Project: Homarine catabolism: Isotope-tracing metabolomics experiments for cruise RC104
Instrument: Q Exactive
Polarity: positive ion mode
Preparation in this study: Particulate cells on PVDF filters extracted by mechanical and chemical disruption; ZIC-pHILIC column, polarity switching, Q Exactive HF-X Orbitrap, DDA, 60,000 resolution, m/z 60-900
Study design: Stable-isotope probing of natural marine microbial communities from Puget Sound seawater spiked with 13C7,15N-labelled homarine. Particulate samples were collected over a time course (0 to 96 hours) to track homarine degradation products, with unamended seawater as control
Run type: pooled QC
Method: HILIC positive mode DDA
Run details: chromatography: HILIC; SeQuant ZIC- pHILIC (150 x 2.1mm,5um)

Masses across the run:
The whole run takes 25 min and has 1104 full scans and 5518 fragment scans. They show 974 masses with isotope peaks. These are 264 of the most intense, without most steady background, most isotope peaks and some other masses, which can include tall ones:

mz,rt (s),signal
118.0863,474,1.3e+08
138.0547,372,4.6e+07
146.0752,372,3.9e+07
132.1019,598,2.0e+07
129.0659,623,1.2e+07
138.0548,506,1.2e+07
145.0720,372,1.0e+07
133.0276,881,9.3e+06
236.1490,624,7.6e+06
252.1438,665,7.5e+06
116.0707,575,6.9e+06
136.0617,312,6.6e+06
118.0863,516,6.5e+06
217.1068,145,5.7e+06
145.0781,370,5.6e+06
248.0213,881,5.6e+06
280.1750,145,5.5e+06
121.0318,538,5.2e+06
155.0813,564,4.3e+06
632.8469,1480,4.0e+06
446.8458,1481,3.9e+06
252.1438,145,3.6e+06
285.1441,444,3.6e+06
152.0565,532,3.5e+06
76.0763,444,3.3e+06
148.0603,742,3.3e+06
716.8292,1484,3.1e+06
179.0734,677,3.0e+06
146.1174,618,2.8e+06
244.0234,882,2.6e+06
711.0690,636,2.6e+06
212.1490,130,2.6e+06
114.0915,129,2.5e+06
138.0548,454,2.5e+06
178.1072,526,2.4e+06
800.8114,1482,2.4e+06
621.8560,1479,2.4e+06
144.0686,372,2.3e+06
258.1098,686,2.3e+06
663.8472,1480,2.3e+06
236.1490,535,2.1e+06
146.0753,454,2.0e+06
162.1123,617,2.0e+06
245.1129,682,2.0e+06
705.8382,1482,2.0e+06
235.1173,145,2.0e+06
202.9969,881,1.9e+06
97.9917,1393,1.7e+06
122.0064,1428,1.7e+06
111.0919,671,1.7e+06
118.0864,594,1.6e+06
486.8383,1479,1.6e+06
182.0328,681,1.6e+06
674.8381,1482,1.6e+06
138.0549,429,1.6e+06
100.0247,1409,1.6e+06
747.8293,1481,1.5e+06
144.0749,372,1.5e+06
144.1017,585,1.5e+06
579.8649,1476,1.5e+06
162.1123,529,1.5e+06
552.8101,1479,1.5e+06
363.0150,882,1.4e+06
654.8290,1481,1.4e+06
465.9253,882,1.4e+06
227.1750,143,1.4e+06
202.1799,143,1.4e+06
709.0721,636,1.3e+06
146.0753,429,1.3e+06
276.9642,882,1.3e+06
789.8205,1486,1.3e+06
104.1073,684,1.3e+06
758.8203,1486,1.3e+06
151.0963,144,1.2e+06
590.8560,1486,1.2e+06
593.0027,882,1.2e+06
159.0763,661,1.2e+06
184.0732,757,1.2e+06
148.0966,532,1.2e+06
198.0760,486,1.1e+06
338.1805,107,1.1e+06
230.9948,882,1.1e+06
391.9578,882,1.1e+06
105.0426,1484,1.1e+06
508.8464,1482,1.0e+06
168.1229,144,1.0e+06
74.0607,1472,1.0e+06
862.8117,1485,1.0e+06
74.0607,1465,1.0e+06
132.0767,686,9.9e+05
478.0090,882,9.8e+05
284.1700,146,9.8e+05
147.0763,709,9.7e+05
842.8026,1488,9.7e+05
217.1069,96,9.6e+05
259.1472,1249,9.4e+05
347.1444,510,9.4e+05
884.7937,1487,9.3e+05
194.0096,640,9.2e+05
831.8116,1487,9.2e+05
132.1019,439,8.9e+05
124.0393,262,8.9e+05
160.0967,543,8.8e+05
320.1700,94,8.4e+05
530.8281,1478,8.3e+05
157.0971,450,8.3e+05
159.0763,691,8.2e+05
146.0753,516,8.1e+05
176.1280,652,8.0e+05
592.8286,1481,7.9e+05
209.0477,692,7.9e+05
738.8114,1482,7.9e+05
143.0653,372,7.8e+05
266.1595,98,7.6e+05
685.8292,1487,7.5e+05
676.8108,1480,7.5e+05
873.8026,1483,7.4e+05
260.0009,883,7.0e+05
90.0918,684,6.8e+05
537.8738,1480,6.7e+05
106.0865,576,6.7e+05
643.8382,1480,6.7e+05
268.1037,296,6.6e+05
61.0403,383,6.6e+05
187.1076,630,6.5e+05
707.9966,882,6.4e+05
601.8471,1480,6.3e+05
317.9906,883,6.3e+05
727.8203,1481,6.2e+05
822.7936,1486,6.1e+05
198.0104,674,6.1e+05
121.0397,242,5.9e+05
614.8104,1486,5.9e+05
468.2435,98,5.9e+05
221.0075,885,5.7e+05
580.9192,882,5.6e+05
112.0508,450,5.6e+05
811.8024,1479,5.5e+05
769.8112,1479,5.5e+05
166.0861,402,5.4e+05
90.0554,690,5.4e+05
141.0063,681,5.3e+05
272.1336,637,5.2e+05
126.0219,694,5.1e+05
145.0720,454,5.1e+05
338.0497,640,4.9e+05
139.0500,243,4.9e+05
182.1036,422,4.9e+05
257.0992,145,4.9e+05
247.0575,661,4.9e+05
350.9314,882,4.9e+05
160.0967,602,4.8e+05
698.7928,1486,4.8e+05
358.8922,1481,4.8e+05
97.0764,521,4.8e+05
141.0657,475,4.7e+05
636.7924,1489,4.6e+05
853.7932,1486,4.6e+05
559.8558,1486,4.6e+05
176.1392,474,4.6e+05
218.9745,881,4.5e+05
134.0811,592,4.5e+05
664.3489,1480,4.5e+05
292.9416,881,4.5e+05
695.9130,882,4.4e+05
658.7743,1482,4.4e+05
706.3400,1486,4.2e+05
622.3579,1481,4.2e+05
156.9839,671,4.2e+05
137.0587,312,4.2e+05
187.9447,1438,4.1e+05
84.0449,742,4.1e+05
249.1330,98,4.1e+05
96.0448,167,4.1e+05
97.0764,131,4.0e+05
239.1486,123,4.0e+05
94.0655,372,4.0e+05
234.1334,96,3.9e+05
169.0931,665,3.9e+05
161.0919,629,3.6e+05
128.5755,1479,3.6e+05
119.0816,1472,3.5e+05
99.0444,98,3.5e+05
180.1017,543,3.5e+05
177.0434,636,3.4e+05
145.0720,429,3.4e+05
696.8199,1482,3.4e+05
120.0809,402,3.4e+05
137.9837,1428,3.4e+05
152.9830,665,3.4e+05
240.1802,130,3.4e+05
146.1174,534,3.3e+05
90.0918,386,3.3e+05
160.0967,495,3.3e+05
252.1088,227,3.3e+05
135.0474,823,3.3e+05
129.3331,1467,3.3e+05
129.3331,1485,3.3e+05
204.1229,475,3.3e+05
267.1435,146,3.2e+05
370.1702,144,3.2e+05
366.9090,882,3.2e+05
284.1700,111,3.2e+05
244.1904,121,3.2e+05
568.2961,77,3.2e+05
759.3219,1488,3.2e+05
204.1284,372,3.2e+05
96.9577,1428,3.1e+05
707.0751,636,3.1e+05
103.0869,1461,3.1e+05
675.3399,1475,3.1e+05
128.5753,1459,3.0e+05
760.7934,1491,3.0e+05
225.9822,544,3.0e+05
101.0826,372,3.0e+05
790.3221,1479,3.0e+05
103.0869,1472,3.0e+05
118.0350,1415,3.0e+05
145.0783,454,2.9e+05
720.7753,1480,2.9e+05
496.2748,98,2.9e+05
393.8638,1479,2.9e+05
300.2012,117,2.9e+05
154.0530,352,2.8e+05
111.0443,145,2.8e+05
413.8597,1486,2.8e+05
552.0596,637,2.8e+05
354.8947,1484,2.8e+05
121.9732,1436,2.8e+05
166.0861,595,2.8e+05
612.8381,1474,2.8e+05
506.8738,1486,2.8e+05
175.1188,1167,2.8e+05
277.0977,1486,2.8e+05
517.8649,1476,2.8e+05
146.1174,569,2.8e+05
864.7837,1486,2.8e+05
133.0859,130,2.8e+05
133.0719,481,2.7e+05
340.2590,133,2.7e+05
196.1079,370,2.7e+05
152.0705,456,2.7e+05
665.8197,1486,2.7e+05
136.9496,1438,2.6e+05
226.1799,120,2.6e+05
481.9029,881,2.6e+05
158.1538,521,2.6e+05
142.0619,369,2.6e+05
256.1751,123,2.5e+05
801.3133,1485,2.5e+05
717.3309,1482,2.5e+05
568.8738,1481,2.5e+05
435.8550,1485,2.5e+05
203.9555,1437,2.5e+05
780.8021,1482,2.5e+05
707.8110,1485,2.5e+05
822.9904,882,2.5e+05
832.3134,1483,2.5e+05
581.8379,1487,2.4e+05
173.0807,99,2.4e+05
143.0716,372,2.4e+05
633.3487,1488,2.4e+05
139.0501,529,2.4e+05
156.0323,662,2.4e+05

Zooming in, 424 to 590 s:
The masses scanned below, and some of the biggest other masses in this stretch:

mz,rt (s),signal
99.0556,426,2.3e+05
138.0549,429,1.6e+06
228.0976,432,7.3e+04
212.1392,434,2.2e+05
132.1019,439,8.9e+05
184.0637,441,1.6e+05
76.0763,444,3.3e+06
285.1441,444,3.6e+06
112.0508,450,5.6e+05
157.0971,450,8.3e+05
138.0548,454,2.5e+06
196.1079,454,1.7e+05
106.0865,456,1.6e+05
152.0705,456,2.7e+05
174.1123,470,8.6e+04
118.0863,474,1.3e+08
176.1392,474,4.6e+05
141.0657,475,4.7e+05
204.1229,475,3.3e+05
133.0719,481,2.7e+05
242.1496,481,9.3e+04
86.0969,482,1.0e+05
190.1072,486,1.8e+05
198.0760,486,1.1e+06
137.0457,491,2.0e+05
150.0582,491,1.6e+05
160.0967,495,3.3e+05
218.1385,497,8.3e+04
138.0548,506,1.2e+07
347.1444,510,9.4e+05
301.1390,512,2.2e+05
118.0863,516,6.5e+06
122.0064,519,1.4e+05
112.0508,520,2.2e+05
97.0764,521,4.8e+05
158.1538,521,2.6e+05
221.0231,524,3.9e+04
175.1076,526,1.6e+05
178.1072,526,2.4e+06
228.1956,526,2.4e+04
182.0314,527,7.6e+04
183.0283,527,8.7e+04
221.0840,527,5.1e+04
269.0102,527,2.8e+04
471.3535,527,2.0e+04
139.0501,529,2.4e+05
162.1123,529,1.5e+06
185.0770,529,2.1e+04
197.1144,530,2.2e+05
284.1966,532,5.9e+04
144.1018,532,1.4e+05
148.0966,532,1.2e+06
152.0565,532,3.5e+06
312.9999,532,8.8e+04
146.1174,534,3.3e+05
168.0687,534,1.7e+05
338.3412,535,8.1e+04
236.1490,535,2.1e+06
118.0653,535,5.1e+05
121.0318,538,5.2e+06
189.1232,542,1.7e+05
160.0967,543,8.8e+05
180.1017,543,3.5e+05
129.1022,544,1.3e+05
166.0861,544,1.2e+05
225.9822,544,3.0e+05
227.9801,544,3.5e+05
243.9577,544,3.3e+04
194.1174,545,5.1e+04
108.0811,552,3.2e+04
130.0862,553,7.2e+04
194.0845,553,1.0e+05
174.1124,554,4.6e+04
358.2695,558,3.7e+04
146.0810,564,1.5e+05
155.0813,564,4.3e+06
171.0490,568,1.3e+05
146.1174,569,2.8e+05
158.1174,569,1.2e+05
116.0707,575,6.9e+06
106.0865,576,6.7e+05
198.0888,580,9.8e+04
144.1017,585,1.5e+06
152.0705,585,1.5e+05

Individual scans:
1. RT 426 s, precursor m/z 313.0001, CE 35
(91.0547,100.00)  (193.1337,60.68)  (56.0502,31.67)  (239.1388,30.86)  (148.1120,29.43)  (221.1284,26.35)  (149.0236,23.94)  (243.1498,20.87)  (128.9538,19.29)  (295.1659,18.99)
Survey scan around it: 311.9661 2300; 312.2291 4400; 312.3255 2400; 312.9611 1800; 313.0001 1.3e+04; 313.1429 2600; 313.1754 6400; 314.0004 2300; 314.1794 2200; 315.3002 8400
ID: Fragments with one fitting formula: 91.0547 C7H7+. Often a marker: 91.0547 (benzyl or tropylium); isomers are possible.

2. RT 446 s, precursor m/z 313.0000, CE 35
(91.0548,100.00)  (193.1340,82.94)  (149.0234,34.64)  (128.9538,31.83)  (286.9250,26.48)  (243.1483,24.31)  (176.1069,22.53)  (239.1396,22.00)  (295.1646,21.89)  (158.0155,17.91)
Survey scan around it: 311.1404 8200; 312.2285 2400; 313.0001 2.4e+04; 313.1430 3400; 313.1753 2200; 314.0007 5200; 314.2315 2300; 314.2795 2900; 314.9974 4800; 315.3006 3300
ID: Fragments with one fitting formula: 149.0234 C8H5O3+, 91.0548 C7H7+. Often a marker: 149.0234 (phthalate), 91.0548 (benzyl or tropylium); isomers are possible.

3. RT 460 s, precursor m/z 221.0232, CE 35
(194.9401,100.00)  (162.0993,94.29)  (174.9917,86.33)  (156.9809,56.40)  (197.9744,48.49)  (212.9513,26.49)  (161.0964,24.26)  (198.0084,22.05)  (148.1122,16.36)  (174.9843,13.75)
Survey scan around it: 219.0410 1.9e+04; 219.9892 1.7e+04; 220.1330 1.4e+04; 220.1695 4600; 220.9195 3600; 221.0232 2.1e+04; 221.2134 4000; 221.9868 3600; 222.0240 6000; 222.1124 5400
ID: Likely inorganic or metal-containing ion. (p = 0.80)

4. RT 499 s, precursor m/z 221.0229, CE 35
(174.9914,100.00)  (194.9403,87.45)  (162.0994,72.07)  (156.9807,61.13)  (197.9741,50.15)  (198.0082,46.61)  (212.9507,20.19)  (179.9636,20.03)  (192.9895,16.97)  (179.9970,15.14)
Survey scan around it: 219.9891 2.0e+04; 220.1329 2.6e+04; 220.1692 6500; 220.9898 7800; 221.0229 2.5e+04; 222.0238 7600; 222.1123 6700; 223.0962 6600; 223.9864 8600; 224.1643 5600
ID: Likely inorganic or metal-containing ion. A better scan would help confirm this. (p = 0.78)

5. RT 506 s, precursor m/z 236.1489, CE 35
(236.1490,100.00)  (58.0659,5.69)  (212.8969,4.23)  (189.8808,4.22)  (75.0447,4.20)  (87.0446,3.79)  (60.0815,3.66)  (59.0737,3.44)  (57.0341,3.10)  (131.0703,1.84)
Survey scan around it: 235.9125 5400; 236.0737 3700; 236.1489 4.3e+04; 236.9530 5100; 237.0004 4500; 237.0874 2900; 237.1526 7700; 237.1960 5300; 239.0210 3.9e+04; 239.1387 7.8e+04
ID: Ion formula probably C10H22NO5+. (p = 0.58).
Fragment ions: m/z 236.1490 precursor | m/z 131.0703 C6H11O3+ | m/z 87.0446 C4H7O2+ | m/z 75.0447 C3H7O2+ | m/z 60.0815 C3H10N+ | m/z 58.0659 C3H8N+ | m/z 57.0341 C3H5O+

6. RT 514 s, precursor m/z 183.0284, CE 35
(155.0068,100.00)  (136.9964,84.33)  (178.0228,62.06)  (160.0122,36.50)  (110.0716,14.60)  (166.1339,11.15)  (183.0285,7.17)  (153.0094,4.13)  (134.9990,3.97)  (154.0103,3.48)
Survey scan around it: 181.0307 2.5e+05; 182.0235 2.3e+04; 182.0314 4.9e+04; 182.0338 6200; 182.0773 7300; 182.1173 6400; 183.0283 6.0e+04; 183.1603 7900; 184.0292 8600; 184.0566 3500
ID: No confident match or formula.

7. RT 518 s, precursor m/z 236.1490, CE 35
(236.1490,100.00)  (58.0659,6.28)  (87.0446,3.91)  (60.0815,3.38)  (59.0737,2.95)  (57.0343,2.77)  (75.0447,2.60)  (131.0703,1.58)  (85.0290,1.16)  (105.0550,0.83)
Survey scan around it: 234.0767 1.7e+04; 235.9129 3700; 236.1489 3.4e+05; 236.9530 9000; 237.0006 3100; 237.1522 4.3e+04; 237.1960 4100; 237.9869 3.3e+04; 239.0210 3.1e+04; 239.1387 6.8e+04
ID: Likely C[N+](C)(C)C(CCOCC(O)CO)C(=O)[O-] (C10H21NO5, [M+H]+). (p = 0.76).
Fragment ions: m/z 236.1490 precursor | m/z 131.0703 C6H11O3+ | m/z 105.0550 C4H9O3+ (piece *COCC(O)CO) | m/z 87.0446 C4H7O2+ | m/z 85.0290 C4H5O2+ | m/z 75.0447 C3H7O2+ | m/z 60.0815 C3H10N+ protonated trimethylamine | m/z 58.0659 C3H8N+ | m/z 57.0343 C3H5O+
Structure candidates for C10H21NO5 [M+H]+, most likely first: C[N+](C)(C)C(CCOCC(O)CO)C(=O)[O-], p=76% | none of these, p=24%

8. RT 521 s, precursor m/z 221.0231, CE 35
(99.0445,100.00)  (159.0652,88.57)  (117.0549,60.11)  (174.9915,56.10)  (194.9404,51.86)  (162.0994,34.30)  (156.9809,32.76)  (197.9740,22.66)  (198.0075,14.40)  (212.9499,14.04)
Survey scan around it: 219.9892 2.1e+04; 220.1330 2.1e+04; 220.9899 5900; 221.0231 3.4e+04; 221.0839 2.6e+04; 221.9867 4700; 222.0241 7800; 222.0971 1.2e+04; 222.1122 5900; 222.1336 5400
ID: Likely inorganic or metal-containing ion. A better scan would help confirm this. (p = 0.78) The spectrum may be mixed.

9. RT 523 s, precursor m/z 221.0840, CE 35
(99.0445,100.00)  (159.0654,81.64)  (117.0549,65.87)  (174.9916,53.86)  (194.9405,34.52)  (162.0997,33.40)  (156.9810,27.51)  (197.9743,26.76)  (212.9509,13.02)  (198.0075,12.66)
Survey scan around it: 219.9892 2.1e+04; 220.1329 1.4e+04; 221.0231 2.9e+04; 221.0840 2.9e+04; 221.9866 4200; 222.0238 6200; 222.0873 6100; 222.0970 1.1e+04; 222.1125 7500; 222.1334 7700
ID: Ion formula probably C9H17O4S+. The call may need more than this one scan. (p = 0.81) The spectrum may be mixed.
Fragment ions: m/z 159.0654 C7H11O4+ (loss of C2H6S) | m/z 117.0549 C5H9O3+ | m/z 99.0445 C5H7O2+
Structure candidates for C9H17O4S [M]+, most likely first: CC(=O)OC(CC[S+](C)C)CC(=O)O (in silico), p=6% | CC(=O)OCC(C[S+](C)C)OC(C)=O (in silico), p=3% | COC(=O)CC(C[S+](C)C)OC(C)=O (in silico), p=3% | none of these, p=88%

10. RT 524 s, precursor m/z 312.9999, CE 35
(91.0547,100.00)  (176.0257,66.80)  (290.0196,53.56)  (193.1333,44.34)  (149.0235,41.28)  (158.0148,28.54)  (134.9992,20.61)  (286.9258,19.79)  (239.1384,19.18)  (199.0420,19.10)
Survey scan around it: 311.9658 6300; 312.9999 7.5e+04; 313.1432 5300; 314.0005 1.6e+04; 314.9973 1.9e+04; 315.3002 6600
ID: Fragments with one fitting formula: 91.0547 C7H7+. Often a marker: 91.0547 (benzyl or tropylium); isomers are possible.

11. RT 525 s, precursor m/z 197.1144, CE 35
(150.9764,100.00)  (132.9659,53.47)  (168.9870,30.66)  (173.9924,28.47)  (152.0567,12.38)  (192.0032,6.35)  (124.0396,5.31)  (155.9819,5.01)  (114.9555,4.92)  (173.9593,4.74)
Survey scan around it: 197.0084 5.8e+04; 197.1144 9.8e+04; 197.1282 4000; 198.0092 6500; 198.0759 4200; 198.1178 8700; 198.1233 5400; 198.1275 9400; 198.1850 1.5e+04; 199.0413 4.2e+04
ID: Losses from the precursor: C2H7N to 152.0567. Fragments with one fitting formula: 124.0396 C6H6NO2+.

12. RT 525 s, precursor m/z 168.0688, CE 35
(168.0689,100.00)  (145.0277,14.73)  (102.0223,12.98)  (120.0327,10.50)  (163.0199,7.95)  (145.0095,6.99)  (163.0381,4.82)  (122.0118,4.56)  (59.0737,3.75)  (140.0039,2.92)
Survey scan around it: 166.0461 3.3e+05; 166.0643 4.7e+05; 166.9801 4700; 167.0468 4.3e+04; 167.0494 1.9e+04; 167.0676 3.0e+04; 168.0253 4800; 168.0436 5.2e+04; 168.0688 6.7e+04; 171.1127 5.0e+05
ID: Ion formula probably C5H14NO3S+. A better scan would help confirm this. The spectrum may be mixed.

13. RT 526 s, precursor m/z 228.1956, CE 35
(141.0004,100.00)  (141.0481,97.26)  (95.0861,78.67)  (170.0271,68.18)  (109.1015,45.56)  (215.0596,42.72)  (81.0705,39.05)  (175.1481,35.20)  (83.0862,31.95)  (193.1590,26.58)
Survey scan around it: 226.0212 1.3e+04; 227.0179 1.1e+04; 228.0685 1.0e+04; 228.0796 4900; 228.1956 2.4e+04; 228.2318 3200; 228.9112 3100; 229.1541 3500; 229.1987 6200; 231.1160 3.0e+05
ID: Composition C13H26NO2+; not identified further.

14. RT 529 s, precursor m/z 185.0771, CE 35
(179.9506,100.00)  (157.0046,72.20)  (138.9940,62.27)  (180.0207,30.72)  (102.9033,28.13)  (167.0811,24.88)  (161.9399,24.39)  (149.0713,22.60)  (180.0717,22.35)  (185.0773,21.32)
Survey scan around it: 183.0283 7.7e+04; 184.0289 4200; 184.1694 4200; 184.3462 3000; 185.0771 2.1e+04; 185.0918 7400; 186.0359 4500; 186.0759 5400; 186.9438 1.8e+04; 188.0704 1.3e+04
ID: Not annotated.

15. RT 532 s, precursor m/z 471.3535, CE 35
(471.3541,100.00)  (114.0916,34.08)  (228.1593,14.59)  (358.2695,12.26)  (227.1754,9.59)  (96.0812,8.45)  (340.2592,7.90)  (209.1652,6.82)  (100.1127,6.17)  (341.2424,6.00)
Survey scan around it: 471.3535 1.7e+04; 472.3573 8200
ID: Likely NCCCCCC(=O)NCCCCCC(=O)NCCCCCC(=O)NCCCCCC(=O)O (C24H46N4O5, [M+H]+). (p = 0.75).
Fragment ions: m/z 471.3541 precursor | m/z 340.2592 C18H34N3O3+ (piece *C(=O)CCCCCNC(=O)CCCCCNC(=O)CCCCCN) | m/z 228.1593 C12H22NO3+ (piece *CCCCCC(=O)NCCCCCC(=O)O) | m/z 227.1754 C12H23N2O2+ (piece *C(=O)CCCCCNC(=O)CCCCCN) | m/z 209.1652 C12H21N2O+ | m/z 114.0916 C6H12NO+ (piece *C(=O)CCCCCN) | m/z 100.1127 C6H14N+ | m/z 96.0812 C6H10N+
Structure candidates for C24H46N4O5 [M+H]+, most likely first: NCCCCCC(=O)NCCCCCC(=O)NCCCCCC(=O)NCCCCCC(=O)O, p=75% | none of these, p=25%

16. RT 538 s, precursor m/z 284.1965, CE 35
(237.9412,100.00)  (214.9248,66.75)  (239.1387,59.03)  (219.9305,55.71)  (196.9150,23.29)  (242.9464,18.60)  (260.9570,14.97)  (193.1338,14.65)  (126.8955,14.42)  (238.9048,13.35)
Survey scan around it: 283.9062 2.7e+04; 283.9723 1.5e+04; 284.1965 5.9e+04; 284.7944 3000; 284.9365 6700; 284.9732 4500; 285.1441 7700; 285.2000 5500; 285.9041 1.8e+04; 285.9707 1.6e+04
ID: Ion formula probably C14H26N3O3+. A better scan would help confirm this. Some main peaks are unassigned, so the spectrum may be mixed.

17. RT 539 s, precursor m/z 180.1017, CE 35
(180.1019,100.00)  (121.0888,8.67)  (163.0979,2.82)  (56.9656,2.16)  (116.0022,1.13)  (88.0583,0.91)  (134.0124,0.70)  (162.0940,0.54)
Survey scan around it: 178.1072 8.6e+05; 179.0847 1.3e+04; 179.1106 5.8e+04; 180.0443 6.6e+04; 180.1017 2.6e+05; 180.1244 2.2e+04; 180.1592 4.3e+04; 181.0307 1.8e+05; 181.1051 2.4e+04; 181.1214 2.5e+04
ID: Ion formula probably C10H14NO2+. (p = 0.78).
Fragment ions: m/z 180.1019 precursor | m/z 121.0888 C8H11N+•

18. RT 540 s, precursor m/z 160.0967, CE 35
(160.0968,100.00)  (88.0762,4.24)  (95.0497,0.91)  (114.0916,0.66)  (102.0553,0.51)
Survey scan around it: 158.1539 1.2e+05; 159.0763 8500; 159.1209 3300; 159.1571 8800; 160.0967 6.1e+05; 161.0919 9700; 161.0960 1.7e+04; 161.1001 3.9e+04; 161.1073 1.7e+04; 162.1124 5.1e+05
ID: Likely formula C7H13NO3 ([M+H]+, ion C7H14NO3+). (p = 0.78).
Fragment ions: m/z 160.0968 precursor | m/z 114.0916 C6H12NO+ (loss of CH2O2) | m/z 102.0553 C4H8NO2+ (loss of C3H6O) | m/z 95.0497 C6H7O+ | m/z 88.0762 C4H10NO+ (loss of C3H4O2)

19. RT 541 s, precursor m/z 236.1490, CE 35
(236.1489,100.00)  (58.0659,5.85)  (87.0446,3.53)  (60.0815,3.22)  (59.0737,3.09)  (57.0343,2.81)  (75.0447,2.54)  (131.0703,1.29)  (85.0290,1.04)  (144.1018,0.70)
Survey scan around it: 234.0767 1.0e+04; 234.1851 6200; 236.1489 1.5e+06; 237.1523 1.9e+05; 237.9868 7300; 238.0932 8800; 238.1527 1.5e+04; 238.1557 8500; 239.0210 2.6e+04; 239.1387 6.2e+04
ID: Likely C[N+](C)(C)C(CCOCC(O)CO)C(=O)[O-] (C10H21NO5, [M+H]+). (p = 0.76). Likely class: Carboxylic acids and derivatives.
Fragment ions: m/z 236.1489 precursor | m/z 144.1018 C7H14NO2+ (piece *CCC(C(=O)[O-])[N+](C)(C)C) | m/z 131.0703 C6H11O3+ | m/z 87.0446 C4H7O2+ | m/z 85.0290 C4H5O2+ | m/z 75.0447 C3H7O2+ | m/z 60.0815 C3H10N+ protonated trimethylamine | m/z 58.0659 C3H8N+ | m/z 57.0343 C3H5O+
Structure candidates for C10H21NO5 [M+H]+, most likely first: C[N+](C)(C)C(CCOCC(O)CO)C(=O)[O-], p=76% | none of these, p=24%

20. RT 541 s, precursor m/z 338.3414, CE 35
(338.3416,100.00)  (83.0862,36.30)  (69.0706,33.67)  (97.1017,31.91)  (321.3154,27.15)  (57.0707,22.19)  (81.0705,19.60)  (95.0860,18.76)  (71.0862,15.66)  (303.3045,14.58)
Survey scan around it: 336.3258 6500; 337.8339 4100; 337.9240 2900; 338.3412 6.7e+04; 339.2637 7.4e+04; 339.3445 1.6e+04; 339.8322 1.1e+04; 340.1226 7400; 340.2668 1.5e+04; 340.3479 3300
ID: Likely formula C22H43NO ([M+H]+, ion C22H44NO+). (p = 0.94).
Fragment ions: m/z 338.3416 precursor | m/z 321.3154 C22H41O+ (loss of NH3) | m/z 303.3045 C22H39+ (loss of H2O + NH3) | m/z 97.1017 C7H13+ | m/z 95.0860 C7H11+ | m/z 83.0862 C6H11+ | m/z 81.0705 C6H9+ | m/z 71.0862 C5H11+ | m/z 69.0706 C5H9+ | m/z 57.0707 C4H9+

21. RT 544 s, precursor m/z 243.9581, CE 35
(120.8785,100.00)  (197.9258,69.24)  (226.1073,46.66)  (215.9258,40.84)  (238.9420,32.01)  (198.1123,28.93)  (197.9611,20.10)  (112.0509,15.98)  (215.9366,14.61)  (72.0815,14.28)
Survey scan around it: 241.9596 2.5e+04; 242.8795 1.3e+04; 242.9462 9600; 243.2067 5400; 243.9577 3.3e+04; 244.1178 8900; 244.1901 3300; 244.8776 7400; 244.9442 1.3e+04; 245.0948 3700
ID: Likely inorganic or metal-containing ion. (p = 0.80)

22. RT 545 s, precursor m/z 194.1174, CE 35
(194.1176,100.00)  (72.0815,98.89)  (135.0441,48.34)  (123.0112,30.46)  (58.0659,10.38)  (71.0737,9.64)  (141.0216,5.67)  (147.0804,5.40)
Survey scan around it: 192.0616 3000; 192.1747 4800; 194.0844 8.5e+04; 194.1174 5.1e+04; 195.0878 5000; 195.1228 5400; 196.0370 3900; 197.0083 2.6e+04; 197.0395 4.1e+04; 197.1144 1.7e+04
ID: Tentatively 3,4-Methylenedioxy-N-methylamphetamine (MDMA), CNC(C)Cc1ccc2c(c1)OCO2 or a related isomer (C11H15NO2, [M+H]+). (p = 0.56) The spectrum may be mixed.
Fragment ions: m/z 194.1176 precursor | m/z 147.0804 C10H11O+ (loss of CH5NO) | m/z 135.0441 C8H7O2+ (loss of C3H9N) | m/z 72.0815 C4H10N+ | m/z 58.0659 C3H8N+
Structure candidates for C11H15NO2 [M+H]+, most likely first: 3,4-Methylenedioxy-N-methylamphetamine (MDMA), CNC(C)Cc1ccc2c(c1)OCO2, p=16% | 1,3-Benzodioxolylbutanamine, CCC(N)Cc1ccc2c(c1)OCO2, p=9% | none of these, p=75%

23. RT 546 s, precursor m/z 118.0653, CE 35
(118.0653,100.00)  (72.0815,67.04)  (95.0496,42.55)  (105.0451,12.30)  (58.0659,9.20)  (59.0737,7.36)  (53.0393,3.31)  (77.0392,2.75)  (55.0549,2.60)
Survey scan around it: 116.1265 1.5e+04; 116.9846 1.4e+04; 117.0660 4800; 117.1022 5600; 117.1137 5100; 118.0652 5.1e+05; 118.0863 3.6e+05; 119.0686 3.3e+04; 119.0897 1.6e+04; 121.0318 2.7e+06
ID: Composition C8H8N+; not identified further.

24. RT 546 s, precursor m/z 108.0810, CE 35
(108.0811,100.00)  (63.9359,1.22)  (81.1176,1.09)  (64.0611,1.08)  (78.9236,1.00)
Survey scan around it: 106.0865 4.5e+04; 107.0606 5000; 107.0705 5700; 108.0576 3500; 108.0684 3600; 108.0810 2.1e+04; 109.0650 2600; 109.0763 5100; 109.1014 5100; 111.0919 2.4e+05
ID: Composition C7H10N+; not identified further. A better scan would help confirm this.

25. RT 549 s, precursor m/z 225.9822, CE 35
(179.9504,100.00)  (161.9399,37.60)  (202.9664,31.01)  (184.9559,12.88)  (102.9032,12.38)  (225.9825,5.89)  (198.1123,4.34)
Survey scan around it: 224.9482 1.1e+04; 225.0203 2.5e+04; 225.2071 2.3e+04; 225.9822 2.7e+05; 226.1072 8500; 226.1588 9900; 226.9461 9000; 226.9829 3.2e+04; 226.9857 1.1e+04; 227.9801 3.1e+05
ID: Likely inorganic or metal-containing ion. (p = 0.80)

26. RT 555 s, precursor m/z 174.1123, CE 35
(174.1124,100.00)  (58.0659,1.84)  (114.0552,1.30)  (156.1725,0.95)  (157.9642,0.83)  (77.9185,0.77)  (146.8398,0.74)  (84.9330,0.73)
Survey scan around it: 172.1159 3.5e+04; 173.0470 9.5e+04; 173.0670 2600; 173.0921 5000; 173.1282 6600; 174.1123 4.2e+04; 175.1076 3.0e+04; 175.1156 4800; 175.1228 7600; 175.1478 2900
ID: Ion formula probably C8H16NO3+.

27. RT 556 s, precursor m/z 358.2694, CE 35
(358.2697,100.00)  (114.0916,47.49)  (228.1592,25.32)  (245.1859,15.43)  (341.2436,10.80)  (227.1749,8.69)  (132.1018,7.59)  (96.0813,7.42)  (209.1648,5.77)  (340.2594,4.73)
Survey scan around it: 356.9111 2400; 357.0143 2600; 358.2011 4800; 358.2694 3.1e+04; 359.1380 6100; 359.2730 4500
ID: Likely 6-[6-(6-aminohexanoylamino)hexanoylamino]hexanoic acid, NCCCCCC(=O)NCCCCCC(=O)NCCCCCC(=O)O (C18H35N3O4, [M+H]+). (p = 0.71).
Fragment ions: m/z 358.2697 precursor | m/z 341.2436 C18H33N2O4+ (loss of NH3) | m/z 340.2594 C18H34N3O3+ (loss of H2O) | m/z 245.1859 C12H25N2O3+ (piece *NCCCCCC(=O)NCCCCCC(=O)O) | m/z 228.1592 C12H22NO3+ (piece *CCCCCC(=O)NCCCCCC(=O)O) | m/z 209.1648 C12H21N2O+ | m/z 132.1018 C6H14NO2+ (piece *NCCCCCC(=O)O) | m/z 114.0916 C6H12NO+ (piece *C(=O)CCCCCN) | m/z 96.0813 C6H10N+
Structure candidates for C18H35N3O4 [M+H]+, most likely first: 6-[6-(6-aminohexanoylamino)hexanoylamino]hexanoic acid, NCCCCCC(=O)NCCCCCC(=O)NCCCCCC(=O)O, p=71% | none of these, p=29%

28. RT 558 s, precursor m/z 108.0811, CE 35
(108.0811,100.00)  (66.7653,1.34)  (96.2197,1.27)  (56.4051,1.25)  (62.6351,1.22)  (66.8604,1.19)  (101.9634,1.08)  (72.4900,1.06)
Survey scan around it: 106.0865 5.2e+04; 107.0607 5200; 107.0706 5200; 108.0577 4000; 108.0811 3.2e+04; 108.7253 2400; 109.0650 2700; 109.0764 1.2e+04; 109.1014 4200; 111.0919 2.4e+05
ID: Ion formula probably C7H10N+. A better scan would help confirm this.

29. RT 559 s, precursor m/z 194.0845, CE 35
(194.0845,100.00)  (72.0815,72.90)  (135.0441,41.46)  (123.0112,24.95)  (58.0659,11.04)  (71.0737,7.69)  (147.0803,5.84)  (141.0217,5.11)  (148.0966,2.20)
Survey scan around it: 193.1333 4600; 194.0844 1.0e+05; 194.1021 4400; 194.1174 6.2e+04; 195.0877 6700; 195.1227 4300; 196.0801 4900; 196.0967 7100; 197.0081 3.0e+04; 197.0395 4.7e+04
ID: Ion formula probably C7H16NO3S+. (p = 0.77).
Fragment ions: m/z 194.0845 precursor | m/z 123.0112 C3H7O3S+ (loss of C4H9N) | m/z 72.0815 C4H10N+ | m/z 58.0659 C3H8N+

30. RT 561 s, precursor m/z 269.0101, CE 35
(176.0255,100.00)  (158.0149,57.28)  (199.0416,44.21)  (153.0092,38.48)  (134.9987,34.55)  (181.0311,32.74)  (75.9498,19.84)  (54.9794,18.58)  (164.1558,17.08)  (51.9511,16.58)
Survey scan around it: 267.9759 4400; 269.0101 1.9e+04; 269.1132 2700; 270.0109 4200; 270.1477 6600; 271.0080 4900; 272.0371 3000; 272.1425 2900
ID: Likely metal adduct ion. (p = 0.51)

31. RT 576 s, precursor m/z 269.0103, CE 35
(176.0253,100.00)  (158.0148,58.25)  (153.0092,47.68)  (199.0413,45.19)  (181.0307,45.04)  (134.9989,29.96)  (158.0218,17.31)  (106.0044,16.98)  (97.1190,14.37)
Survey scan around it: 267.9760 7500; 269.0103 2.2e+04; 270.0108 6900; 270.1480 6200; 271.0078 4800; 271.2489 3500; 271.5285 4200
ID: Likely metal adduct ion. (p = 0.51)

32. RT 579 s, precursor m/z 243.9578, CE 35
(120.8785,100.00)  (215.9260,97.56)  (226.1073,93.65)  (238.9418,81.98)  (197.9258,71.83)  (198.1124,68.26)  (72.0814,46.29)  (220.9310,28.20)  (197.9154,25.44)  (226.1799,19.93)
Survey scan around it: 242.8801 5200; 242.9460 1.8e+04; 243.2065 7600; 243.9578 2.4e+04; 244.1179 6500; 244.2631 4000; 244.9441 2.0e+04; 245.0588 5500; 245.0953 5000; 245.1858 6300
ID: Likely inorganic or metal-containing ion. (p = 0.80)

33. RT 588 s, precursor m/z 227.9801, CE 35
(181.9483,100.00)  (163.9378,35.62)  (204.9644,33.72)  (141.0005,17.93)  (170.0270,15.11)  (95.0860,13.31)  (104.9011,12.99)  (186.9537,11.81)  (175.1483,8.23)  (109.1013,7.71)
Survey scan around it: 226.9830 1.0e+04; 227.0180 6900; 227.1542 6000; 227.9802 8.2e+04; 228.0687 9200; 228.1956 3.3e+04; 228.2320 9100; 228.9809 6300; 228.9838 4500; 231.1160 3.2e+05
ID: No confident match or formula.

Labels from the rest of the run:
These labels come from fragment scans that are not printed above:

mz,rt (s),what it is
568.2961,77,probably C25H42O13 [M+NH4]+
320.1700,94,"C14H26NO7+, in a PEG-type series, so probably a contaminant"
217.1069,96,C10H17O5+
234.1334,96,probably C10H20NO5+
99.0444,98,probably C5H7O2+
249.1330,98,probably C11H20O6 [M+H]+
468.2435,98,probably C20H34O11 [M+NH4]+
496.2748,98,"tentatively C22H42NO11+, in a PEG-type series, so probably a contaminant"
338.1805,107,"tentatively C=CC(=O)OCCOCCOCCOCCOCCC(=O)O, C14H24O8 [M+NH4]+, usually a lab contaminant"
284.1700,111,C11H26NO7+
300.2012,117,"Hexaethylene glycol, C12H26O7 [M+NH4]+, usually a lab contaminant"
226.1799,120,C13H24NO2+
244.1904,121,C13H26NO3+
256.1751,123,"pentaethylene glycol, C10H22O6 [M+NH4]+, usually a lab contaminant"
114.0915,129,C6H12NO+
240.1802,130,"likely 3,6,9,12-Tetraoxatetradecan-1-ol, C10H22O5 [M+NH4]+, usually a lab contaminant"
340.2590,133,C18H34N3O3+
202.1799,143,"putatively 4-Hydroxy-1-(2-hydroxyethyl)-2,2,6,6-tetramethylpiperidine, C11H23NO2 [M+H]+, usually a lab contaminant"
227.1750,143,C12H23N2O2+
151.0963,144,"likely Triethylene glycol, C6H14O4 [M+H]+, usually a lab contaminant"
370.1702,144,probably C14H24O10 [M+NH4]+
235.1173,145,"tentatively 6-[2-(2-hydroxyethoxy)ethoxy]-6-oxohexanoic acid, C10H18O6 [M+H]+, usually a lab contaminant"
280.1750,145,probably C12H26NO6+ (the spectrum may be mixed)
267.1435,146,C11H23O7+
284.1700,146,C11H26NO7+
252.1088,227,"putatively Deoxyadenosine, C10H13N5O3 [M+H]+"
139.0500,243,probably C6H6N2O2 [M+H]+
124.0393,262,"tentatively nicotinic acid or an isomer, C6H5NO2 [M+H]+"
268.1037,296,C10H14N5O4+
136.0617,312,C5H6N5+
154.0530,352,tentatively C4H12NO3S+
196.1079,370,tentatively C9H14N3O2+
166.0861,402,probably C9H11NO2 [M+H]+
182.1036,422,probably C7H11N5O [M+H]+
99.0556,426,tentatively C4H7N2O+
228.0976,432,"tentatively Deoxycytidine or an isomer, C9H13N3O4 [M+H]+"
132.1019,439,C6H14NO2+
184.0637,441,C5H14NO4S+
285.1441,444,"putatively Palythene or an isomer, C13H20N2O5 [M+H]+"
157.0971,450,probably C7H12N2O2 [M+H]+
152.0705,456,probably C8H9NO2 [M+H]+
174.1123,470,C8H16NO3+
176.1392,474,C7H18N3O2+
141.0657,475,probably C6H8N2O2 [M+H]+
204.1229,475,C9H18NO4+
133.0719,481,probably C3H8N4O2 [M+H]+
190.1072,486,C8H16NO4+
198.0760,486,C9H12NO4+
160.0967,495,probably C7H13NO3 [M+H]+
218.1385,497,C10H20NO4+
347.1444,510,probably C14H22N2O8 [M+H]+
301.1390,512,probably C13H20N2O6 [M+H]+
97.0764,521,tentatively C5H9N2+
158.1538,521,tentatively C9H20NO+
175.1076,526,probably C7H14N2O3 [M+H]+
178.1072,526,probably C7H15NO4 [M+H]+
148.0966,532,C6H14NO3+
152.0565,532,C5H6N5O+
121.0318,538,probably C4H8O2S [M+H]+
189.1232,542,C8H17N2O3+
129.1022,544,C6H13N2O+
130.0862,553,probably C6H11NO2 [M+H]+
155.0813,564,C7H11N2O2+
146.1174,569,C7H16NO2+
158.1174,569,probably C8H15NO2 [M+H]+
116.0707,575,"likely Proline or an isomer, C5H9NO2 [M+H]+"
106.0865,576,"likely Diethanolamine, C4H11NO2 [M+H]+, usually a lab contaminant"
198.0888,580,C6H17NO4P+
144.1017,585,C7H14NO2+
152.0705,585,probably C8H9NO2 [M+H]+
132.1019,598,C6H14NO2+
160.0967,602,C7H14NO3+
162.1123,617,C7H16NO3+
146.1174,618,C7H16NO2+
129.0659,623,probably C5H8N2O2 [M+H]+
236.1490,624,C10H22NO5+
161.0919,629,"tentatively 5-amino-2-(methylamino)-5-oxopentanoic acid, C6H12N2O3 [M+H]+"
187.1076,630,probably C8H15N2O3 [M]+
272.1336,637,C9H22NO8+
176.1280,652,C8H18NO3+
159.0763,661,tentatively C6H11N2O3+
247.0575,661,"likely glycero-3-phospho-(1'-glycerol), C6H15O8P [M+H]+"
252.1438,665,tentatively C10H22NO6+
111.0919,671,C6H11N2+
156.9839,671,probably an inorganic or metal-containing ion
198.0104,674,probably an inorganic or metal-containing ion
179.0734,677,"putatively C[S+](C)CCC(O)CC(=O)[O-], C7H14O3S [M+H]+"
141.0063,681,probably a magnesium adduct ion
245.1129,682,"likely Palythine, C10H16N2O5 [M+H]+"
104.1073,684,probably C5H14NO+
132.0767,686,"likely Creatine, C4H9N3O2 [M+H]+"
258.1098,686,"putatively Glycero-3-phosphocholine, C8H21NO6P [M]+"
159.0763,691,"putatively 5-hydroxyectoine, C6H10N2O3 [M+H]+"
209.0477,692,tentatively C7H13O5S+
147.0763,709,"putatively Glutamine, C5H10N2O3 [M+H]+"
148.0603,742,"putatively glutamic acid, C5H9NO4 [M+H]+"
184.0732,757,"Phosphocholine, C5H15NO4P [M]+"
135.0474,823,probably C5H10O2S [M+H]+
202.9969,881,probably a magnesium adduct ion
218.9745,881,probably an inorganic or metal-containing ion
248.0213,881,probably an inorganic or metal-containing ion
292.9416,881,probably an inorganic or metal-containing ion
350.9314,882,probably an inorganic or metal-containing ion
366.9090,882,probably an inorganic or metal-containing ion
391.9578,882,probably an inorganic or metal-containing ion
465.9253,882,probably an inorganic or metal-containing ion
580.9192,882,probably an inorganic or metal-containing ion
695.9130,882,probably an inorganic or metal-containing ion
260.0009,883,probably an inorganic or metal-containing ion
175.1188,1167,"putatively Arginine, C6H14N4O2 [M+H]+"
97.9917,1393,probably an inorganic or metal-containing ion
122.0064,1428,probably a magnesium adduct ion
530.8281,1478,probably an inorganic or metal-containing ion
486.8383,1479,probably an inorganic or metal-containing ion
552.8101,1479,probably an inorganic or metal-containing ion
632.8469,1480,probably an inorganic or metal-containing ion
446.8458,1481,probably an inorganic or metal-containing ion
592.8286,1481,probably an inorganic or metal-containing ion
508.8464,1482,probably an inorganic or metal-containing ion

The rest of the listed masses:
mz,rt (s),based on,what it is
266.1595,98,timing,probably [M+NH4]+ of the molecule that gives 249.1330 (C11H20O6)
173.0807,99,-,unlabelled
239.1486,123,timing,"probably [M+H]+ of the molecule that gives 256.1751 (pentaethylene glycol), usually a lab contaminant"
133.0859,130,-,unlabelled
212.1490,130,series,"likely a PEG-type polymer or detergent, in a series 44.026 Da apart in neutral mass"
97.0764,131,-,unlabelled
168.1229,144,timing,"probably [M+NH4]+ of the molecule that gives 151.0963 (likely Triethylene glycol), usually a lab contaminant"
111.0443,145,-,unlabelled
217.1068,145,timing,"probably [M+H-H2O]+ of the molecule that gives 235.1173 (C10H18O6), usually a lab contaminant"
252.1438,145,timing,"probably [M+NH4]+ of the molecule that gives 235.1173 (C10H18O6), usually a lab contaminant"
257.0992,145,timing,"probably [M+Na]+ of the molecule that gives 235.1173 (C10H18O6), usually a lab contaminant"
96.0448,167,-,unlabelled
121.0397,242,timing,probably [M+H-H2O]+ of the molecule that gives 139.0500 (C6H6N2O2)
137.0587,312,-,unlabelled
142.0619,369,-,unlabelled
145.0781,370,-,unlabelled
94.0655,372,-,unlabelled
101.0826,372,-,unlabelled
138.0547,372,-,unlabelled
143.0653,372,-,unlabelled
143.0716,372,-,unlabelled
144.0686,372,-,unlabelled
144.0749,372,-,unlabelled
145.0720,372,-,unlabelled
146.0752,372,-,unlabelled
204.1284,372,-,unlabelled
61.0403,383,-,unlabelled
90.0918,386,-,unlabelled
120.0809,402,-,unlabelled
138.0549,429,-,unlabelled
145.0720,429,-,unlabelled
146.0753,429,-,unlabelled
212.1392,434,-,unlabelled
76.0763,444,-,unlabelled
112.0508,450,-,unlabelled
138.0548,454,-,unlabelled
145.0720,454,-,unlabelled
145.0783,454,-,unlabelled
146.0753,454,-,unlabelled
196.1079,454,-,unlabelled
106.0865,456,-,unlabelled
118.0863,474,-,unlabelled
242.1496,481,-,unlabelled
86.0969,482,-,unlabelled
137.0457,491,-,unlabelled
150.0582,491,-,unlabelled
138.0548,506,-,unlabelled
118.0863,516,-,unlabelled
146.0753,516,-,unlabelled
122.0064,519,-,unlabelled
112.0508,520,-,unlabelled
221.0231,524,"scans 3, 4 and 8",probably an inorganic or metal-containing ion
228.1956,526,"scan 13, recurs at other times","probably C13H26NO2+ (perhaps background, or a peak's tail)"
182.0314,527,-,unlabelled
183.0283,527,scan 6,unlabelled
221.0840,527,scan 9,tentatively C9H17O4S+ (the spectrum may be mixed)
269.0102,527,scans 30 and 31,probably a metal adduct ion
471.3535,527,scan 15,"likely NCCCCCC(=O)NCCCCCC(=O)NCCCCCC(=O)NCCCCCC(=O)O, C24H46N4O5 [M+H]+, usually a lab contaminant"
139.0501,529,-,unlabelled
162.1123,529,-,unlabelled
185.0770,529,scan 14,unlabelled
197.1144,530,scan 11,unlabelled
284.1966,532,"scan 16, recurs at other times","tentatively C14H26N3O3+ (the spectrum may be mixed) (perhaps background, or a peak's tail)"
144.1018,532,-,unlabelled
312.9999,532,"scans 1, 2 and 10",unlabelled
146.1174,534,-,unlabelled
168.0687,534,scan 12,tentatively C5H14NO3S+ (the spectrum may be mixed)
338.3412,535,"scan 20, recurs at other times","probably C22H43NO [M+H]+ (perhaps background, or a peak's tail)"
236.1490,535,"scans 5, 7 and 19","likely C[N+](C)(C)C(CCOCC(O)CO)C(=O)[O-], C10H21NO5 [M+H]+"
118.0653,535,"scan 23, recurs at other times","probably C8H8N+ (perhaps background, or a peak's tail)"
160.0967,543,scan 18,probably C7H13NO3 [M+H]+
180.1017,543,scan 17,tentatively C10H14NO2+
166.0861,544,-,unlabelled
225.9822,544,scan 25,probably an inorganic or metal-containing ion
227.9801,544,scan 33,unlabelled
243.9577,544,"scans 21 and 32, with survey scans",probably an isotope peak of 241.9597
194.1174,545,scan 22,"tentatively 3,4-Methylenedioxy-N-methylamphetamine (MDMA) or an isomer, C11H15NO2 [M+H]+ (the spectrum may be mixed)"
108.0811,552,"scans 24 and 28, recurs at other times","probably C7H10N+ (perhaps background, or a peak's tail)"
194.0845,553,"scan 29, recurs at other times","tentatively C7H16NO3S+ (perhaps background, or a peak's tail)"
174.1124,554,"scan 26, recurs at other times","tentatively C8H16NO3+ (perhaps background, or a peak's tail)"
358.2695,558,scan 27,"likely 6-[6-(6-aminohexanoylamino)hexanoylamino]hexanoic acid, C18H35N3O4 [M+H]+, usually a lab contaminant"
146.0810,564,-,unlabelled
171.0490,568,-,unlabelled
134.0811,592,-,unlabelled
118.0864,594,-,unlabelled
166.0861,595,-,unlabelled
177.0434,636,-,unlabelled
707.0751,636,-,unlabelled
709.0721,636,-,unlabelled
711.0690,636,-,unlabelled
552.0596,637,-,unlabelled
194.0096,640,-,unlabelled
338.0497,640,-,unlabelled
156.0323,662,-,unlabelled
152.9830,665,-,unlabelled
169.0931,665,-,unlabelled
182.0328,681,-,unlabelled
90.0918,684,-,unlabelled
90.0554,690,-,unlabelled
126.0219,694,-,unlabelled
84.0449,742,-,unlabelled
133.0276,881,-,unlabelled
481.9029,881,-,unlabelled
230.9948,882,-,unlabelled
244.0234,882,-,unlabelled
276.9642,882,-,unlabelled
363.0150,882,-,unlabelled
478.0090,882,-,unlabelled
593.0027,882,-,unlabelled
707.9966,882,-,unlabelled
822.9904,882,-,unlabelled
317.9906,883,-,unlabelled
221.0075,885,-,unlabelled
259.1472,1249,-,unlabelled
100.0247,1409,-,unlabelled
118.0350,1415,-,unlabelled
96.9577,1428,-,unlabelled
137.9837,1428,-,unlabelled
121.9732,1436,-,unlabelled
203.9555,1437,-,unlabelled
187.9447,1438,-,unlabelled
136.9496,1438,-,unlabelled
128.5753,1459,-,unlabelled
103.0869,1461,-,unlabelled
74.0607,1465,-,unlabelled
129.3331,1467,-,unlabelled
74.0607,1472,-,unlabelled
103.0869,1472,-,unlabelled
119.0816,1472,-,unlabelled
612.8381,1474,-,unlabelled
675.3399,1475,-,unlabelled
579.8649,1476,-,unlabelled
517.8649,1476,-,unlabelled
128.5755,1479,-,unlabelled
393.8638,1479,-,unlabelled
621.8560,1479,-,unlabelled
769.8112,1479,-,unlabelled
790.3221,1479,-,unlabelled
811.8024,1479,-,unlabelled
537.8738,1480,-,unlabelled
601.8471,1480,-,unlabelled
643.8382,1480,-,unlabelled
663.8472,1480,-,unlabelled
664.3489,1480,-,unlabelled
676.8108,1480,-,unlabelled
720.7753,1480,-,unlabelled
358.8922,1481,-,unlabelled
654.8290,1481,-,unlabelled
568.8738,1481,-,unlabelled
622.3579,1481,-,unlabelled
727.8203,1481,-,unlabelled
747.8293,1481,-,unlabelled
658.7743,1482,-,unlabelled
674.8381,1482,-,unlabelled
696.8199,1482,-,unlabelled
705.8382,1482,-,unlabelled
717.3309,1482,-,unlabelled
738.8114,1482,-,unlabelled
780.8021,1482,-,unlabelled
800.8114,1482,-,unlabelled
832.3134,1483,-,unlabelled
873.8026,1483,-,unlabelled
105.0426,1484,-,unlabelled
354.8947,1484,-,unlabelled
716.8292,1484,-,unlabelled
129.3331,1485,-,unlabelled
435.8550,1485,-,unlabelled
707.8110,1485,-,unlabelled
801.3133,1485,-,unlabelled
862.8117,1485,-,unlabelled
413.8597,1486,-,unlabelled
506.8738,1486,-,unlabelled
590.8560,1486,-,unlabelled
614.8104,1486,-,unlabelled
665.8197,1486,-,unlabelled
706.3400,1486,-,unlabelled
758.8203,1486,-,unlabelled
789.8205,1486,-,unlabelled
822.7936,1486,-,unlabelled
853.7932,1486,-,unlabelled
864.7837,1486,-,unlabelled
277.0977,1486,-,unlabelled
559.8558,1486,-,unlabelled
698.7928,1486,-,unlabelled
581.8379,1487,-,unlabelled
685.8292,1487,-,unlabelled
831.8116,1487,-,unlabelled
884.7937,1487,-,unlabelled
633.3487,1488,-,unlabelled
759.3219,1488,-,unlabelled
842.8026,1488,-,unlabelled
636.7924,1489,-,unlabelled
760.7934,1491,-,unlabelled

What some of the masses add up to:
- At 98 s, 2 masses probably come from one molecule, C11H20O6: 249.1330 [M+H]+ and 266.1595 [M+NH4]+.
- At 123 s, 2 masses probably come from one molecule, pentaethylene glycol (C10H22O6), usually a lab contaminant: 256.1751 [M+NH4]+ and 239.1486 [M+H]+.
- At 144 s, 2 masses probably come from one molecule, likely Triethylene glycol (C6H14O4), usually a lab contaminant: 151.0963 [M+H]+ and 168.1229 [M+NH4]+.
- At 145 s, 4 masses probably come from one molecule, tentatively 6-[2-(2-hydroxyethoxy)ethoxy]-6-oxohexanoic acid (C10H18O6), usually a lab contaminant: 235.1173 [M+H]+, 257.0992 [M+Na]+, 252.1438 [M+NH4]+ and 217.1068 [M+H-H2O]+.
- At 243 s, 2 masses probably come from one molecule, C6H6N2O2: 139.0500 [M+H]+ and 121.0397 [M+H-H2O]+.